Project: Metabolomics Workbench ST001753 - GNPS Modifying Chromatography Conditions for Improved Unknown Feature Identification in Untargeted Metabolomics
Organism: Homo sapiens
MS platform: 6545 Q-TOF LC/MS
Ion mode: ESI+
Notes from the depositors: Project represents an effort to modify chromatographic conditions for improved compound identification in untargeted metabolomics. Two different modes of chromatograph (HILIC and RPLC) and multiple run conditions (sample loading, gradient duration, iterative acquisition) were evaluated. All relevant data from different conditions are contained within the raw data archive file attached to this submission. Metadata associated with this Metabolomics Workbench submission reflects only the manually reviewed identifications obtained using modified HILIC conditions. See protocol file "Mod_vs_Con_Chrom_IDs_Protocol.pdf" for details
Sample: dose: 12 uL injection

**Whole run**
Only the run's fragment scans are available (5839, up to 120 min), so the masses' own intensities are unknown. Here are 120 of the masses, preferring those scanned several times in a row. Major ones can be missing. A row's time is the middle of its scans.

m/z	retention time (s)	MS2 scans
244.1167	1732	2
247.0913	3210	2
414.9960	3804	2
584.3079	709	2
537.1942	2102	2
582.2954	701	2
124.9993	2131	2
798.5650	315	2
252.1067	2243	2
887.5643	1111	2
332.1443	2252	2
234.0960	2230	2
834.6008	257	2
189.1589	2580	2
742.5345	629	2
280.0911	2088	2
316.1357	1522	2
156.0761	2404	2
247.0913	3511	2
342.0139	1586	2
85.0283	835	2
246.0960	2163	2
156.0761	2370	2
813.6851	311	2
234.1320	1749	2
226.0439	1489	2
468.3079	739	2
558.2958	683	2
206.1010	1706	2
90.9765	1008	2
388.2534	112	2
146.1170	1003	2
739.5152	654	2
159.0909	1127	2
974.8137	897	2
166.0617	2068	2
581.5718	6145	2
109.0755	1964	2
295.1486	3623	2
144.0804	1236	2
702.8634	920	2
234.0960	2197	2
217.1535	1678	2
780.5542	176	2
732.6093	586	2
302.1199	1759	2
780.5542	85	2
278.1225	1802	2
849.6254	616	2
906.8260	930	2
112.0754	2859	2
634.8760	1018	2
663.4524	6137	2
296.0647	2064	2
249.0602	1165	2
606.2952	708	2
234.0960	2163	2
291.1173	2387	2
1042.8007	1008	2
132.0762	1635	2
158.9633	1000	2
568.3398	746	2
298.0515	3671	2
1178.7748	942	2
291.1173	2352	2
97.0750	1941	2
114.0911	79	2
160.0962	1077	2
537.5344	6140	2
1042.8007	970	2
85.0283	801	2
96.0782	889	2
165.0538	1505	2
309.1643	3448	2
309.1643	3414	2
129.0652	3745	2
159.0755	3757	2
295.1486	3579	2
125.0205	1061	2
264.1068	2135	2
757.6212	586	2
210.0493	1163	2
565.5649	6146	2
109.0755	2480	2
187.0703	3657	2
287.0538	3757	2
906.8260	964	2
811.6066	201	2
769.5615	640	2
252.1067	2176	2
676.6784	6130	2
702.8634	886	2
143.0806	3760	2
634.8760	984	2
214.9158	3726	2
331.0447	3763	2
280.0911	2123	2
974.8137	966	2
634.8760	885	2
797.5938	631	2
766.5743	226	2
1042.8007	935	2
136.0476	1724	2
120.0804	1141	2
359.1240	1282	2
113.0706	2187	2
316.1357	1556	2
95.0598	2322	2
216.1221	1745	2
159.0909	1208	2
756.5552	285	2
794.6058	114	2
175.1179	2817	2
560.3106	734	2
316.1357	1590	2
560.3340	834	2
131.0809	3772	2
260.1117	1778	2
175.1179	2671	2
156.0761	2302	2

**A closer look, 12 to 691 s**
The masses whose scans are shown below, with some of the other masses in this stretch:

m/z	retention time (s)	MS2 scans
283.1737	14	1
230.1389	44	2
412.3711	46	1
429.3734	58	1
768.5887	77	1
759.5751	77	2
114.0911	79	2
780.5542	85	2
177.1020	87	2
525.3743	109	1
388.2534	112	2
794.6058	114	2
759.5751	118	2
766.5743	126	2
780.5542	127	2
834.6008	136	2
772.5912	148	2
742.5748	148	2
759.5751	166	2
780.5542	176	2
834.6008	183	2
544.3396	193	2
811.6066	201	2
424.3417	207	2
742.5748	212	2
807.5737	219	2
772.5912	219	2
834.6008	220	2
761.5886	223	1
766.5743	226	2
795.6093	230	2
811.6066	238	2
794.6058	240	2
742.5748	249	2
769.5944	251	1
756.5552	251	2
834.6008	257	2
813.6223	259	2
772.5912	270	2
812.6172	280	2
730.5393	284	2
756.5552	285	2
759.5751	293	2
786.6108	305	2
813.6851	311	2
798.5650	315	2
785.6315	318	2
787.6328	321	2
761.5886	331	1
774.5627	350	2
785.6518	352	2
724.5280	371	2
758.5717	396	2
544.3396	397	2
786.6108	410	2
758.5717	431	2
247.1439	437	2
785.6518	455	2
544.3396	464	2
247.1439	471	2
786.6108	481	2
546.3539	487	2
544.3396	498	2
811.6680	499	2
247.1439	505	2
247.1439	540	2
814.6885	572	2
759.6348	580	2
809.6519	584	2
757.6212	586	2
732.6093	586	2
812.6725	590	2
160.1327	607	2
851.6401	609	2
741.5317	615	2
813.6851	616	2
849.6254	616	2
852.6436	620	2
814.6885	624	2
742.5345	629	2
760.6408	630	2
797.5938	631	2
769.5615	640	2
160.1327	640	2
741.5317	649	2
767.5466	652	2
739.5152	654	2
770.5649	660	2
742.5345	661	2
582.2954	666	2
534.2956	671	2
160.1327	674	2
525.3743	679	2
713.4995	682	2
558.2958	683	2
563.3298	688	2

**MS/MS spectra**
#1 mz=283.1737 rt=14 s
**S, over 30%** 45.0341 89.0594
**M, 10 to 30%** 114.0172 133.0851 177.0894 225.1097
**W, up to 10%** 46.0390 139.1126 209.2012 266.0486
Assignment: Tentative composition C12H27O7+. Another ion of the same compound would help confirm this. Estimated probability 0.59.

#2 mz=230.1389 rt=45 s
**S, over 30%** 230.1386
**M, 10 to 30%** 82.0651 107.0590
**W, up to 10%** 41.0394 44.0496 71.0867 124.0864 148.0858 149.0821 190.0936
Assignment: Composition C12H16N5+; not identified further. Estimated probability 0.92. Likely class: Diazines. A better scan would help confirm this.

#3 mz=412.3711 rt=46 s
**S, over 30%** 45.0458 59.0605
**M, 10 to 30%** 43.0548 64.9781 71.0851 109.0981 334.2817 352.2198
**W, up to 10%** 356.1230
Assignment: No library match. No formula scored well. Small ions: 71.0851 C5H11+, 59.0605 C2H7N2+, 43.0548 C3H7+.

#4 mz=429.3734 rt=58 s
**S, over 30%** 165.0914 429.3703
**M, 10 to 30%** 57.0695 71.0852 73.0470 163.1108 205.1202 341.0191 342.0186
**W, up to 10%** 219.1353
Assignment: Fragments: 165.0914 C10H13O2+, 163.1108 C11H15O+, 71.0852 C5H11+, 57.0695 C4H9+. Tentative composition C29H49O2+. Estimated probability 0.59.

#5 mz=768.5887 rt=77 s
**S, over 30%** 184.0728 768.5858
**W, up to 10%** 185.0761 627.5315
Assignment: Tentative composition C44H83NO7P+. Estimated probability 0.87. Likely class: Glycerophospholipids.

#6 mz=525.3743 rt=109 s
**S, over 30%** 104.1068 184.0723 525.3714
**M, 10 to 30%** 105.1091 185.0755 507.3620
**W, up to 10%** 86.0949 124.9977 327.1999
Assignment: Composition C26H55NO7P+; not identified further. Estimated probability 0.97. Likely class: Glycerophospholipids. The selected precursor is its M+1 isotope peak.

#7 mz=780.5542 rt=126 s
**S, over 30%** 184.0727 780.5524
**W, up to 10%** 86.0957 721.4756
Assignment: Tentative composition C42H80NNaO8P+. Estimated probability 0.89. Likely class: Glycerophospholipids. Another ion of the same compound would help confirm this.

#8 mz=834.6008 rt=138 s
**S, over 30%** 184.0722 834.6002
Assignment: Ion C48H85NO8P+, likely [M+H]+ of C48H84NO8P; structure open. Estimated probability 0.83. Likely class: Glycerophospholipids.

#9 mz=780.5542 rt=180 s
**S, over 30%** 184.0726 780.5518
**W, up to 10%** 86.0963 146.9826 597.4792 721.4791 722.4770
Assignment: Fragment formulas: 721.4791 C39H71NaO8P+, 86.0963 C5H12N+. Tentative composition C42H80NNaO8P+. Estimated probability 0.62. Likely class: Glycerophospholipids.

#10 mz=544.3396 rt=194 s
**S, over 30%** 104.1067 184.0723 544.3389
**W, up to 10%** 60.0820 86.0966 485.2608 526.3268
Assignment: Fragment formulas: 526.3268 C28H49NO6P+, 184.0723 C5H15NO4P+, 104.1067 C5H14NO+, 86.0966 C5H12N+. Tentatively the lipid LPC 20:4 (C28H50NO7P, [M+H]+). Estimated probability 0.60.

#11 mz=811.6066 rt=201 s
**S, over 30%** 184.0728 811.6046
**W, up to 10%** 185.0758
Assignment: Likely the lipid PC 38:4 (C46H84NO8P, [M+H]+). The selected precursor is its M+1 isotope peak. Estimated probability 0.88.

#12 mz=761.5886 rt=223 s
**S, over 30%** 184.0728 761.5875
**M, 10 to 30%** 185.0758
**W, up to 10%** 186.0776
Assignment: Tentatively the lipid PC 34:1 (C42H82NO8P, [M+H]+). The selected precursor is its M+1 isotope peak. Estimated probability 0.68.

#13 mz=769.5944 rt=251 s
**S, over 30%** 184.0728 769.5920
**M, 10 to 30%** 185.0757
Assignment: Likely the lipid PC O-36:4 (C44H82NO7P, [M+H]+). The selected precursor is its M+1 isotope peak. Estimated probability 0.75.

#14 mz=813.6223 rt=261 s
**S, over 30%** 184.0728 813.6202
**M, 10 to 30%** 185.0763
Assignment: Tentatively the lipid PC 38:3 (C46H86NO8P, [M+H]+). The selected precursor is its M+1 isotope peak. Estimated probability 0.65.

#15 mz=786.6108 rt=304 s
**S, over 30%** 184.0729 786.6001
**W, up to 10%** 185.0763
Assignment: Tentatively the lipid SM 38:4;O3 (C43H81N2O7P, [M+NH4]+). A better scan would help confirm this. Estimated probability 0.58.

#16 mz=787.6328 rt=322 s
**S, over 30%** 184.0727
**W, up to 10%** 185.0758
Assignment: Tentative composition C44H88N2O7P+. Estimated probability 0.58.

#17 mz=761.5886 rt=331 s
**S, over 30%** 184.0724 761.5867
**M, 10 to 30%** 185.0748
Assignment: Tentatively the lipid PC 34:1 (C42H82NO8P, [M+H]+). The selected precursor is its M+1 isotope peak. Estimated probability 0.62.

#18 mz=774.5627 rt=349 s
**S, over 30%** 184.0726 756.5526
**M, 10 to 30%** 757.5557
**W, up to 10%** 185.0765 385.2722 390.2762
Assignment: Peaks explained: 756.5526 C42H79NO8P+, 184.0726 C5H15NO4P+. Ion C42H81NO9P+, likely [M+H]+ of C42H80NO9P; structure open. Estimated probability 0.79. Likely class: Glycerophospholipids.

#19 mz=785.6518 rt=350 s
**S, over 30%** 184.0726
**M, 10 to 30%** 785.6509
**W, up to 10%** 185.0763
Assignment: Likely the lipid SM 40:2;O2 (C45H89N2O6P, [M+H]+). Estimated probability 0.89.

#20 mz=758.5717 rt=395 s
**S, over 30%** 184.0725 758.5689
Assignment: Likely the lipid PC 34:2 (C42H80NO8P, [M+H]+). Estimated probability 0.84.

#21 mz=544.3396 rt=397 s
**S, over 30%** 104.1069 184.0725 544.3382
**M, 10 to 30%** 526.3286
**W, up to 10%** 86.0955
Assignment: Assigned ions: 526.3286 C28H49NO6P+, 184.0725 C5H15NO4P+, 104.1069 C5H14NO+. Likely the lipid LPC 20:4 (C28H50NO7P, [M+H]+). Estimated probability 0.89.

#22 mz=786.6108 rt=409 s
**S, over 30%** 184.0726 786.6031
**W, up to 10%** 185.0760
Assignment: Tentatively the lipid SM 38:4;O3 (C43H81N2O7P, [M+NH4]+). A better scan would help confirm this. Estimated probability 0.63.

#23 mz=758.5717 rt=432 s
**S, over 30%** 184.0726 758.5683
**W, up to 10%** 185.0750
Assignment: Ion C42H81NO8P+, likely [M+H]+ of C42H80NO8P; structure open. Estimated probability 0.89. Likely class: Glycerophospholipids.

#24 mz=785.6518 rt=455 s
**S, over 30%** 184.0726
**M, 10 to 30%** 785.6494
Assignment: Likely the lipid SM 40:2;O2 (C45H89N2O6P, [M+H]+). Estimated probability 0.89.

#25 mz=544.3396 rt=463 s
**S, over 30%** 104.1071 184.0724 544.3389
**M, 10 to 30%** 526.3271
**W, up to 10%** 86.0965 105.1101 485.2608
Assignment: Assigned ions: 526.3271 C28H49NO6P+, 184.0724 C5H15NO4P+, 104.1071 C5H14NO+. Tentatively the lipid LPC 20:4 (C28H50NO7P, [M+H]+). Estimated probability 0.61.

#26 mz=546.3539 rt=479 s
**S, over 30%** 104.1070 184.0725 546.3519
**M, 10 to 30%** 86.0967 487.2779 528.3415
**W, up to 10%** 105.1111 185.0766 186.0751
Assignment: Tentative composition C26H54NNaO7P+. Estimated probability 0.67. Likely class: Glycerophospholipids.

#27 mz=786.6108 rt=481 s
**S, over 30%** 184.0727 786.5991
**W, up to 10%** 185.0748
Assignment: Tentatively the lipid SM 38:4;O3 (C43H81N2O7P, [M+NH4]+). A better scan would help confirm this. Estimated probability 0.66.

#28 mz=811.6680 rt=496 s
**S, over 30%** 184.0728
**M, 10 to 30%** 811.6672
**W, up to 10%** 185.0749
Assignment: Ion C47H92N2O6P+, likely [M+H]+ of C47H91N2O6P; structure open. Estimated probability 0.89. Likely class: Sphingolipids.

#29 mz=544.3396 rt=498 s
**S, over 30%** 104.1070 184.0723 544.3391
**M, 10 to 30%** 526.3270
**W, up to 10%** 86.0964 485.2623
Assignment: Fragments: 184.0723 C5H15NO4P+, 104.1070 C5H14NO+. Tentatively the lipid LPC 20:4 (C28H50NO7P, [M+H]+). Estimated probability 0.61.

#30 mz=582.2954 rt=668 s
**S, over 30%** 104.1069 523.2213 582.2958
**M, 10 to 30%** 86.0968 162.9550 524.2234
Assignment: Assigned ions: 523.2213 C25H41KO7P+, 162.9550 C2H5KO4P+, 104.1069 C5H14NO+, 86.0968 C5H12N+. Ion C28H50KNO7P+, likely [M+K]+ of C28H50NO7P; structure open. Estimated probability 0.72.

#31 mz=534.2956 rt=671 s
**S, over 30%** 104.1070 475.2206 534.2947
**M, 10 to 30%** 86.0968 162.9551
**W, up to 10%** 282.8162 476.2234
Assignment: Peaks explained: 475.2206 C21H41KO7P+, 162.9551 C2H5KO4P+, 104.1070 C5H14NO+, 86.0968 C5H12N+. Likely the lipid LPC 16:0 (C24H50NO7P, [M+K]+). Estimated probability 0.77.

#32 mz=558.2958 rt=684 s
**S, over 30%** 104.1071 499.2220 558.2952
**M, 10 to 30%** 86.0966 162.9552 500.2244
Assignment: Assigned product ions: 499.2220 C23H41KO7P+, 162.9552 C2H5KO4P+, 104.1071 C5H14NO+, 86.0966 C5H12N+. Likely the lipid LPC 18:2 (C26H50NO7P, [M+K]+). Estimated probability 0.80.

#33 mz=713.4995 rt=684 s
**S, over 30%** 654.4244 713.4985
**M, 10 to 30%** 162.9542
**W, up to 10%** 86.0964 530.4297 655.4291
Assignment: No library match. No formula scored well. Losses from the precursor: C3H9N to 654.4244. Small ions: 86.0964 C5H12N+. Often a marker: 86.0964 (leucine or isoleucine immonium); isomers are possible.

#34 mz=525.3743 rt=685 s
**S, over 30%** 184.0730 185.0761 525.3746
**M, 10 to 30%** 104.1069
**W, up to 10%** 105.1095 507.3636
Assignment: Composition C26H55NO7P+; not identified further. Estimated probability 0.95. Likely class: Glycerophospholipids. The selected precursor is its M+1 isotope peak.

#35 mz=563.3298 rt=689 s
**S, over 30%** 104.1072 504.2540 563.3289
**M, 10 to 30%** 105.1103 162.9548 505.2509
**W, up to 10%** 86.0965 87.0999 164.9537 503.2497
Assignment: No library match. No formula scored well. Small ions: 104.1072 C5H14NO+, 86.0965 C5H12N+. Often a marker: 104.1072 (choline); isomers are possible.

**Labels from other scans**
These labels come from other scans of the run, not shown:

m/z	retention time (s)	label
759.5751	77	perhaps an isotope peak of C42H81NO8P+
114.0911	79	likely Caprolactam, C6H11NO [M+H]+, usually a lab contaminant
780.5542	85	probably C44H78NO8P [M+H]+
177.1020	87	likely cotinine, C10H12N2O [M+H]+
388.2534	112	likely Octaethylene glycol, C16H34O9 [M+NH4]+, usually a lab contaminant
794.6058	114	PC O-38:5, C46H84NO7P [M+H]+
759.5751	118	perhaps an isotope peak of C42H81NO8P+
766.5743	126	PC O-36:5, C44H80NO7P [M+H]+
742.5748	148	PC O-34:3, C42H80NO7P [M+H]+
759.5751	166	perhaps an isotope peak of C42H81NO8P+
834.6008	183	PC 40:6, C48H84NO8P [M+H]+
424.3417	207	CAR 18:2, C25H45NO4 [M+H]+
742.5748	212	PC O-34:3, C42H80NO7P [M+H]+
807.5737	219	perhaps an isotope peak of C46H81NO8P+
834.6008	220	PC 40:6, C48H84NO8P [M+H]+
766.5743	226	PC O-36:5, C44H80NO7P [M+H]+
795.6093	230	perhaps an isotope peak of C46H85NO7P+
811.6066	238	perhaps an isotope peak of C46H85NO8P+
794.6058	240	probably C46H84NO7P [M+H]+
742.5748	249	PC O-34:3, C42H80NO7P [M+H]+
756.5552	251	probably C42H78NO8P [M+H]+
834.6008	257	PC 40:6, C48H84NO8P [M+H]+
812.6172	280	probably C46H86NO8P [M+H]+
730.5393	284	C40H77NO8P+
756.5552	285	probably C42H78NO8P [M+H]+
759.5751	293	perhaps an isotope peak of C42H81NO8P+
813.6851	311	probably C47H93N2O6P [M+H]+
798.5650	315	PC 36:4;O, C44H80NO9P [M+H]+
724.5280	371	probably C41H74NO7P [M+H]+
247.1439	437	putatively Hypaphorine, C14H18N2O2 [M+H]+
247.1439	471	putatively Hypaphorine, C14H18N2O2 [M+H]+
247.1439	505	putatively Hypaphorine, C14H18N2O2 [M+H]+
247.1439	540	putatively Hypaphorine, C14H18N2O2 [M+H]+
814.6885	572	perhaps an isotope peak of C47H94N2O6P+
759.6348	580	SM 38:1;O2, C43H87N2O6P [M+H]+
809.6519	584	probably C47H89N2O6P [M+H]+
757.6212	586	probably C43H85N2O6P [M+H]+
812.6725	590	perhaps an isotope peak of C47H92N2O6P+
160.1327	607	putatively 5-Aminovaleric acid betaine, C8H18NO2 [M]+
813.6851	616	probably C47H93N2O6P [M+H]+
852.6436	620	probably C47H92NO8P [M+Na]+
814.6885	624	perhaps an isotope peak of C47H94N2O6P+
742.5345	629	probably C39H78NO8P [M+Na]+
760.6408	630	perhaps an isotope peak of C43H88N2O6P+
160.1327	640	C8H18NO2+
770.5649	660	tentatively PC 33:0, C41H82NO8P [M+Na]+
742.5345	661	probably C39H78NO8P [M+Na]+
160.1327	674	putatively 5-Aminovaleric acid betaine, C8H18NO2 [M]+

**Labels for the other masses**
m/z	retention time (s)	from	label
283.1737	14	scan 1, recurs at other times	tentatively C12H27O7+ (perhaps background, or a peak's tail)
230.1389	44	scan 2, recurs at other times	probably C12H16N5+ (perhaps background, or a peak's tail)
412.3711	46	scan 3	unknown
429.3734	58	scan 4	tentatively C29H49O2+
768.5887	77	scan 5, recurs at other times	tentatively C44H83NO7P+ (perhaps background, or a peak's tail)
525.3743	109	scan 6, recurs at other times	perhaps an isotope peak of C26H55NO7P+ (perhaps background, or a peak's tail)
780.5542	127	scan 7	tentatively C42H80NNaO8P+
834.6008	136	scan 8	probably C48H84NO8P [M+H]+
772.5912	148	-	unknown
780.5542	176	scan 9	tentatively C42H80NNaO8P+
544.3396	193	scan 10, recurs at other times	tentatively LPC 20:4, C28H50NO7P [M+H]+ (perhaps background, or a peak's tail)
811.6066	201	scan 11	perhaps an isotope peak of C46H85NO8P+
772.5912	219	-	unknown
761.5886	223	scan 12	perhaps an isotope peak of C42H83NO8P+
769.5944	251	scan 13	perhaps an isotope peak of C44H83NO7P+
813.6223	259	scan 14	perhaps an isotope peak of C46H87NO8P+
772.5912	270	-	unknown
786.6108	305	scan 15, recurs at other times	tentatively SM 38:4;O3, C43H81N2O7P [M+NH4]+ (perhaps background, or a peak's tail)
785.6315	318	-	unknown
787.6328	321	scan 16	tentatively C44H88N2O7P+
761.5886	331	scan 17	perhaps an isotope peak of C42H83NO8P+
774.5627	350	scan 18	probably C42H80NO9P [M+H]+
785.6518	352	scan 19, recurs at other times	likely SM 40:2;O2, C45H89N2O6P [M+H]+ (perhaps background, or a peak's tail)
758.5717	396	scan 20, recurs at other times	likely PC 34:2, C42H80NO8P [M+H]+ (perhaps background, or a peak's tail)
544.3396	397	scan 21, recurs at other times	likely LPC 20:4, C28H50NO7P [M+H]+ (perhaps background, or a peak's tail)
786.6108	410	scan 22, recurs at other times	tentatively SM 38:4;O3, C43H81N2O7P [M+NH4]+ (perhaps background, or a peak's tail)
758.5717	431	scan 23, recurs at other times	probably C42H80NO8P [M+H]+ (perhaps background, or a peak's tail)
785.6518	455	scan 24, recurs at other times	likely SM 40:2;O2, C45H89N2O6P [M+H]+ (perhaps background, or a peak's tail)
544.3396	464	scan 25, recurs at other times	tentatively LPC 20:4, C28H50NO7P [M+H]+ (perhaps background, or a peak's tail)
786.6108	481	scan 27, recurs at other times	tentatively SM 38:4;O3, C43H81N2O7P [M+NH4]+ (perhaps background, or a peak's tail)
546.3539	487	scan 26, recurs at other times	tentatively C26H54NNaO7P+ (perhaps background, or a peak's tail)
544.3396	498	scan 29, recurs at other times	tentatively LPC 20:4, C28H50NO7P [M+H]+ (perhaps background, or a peak's tail)
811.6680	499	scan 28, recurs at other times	probably C47H91N2O6P [M+H]+ (perhaps background, or a peak's tail)
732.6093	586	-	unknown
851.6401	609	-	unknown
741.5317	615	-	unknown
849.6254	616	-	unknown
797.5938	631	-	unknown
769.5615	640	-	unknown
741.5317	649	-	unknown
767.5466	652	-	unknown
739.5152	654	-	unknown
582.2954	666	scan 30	probably C28H50NO7P [M+K]+
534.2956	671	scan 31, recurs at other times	likely LPC 16:0, C24H50NO7P [M+K]+ (perhaps background, or a peak's tail)
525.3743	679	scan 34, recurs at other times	perhaps an isotope peak of C26H55NO7P+ (perhaps background, or a peak's tail)
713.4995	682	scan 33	unknown
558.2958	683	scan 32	likely LPC 18:2, C26H50NO7P [M+K]+
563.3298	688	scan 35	unknown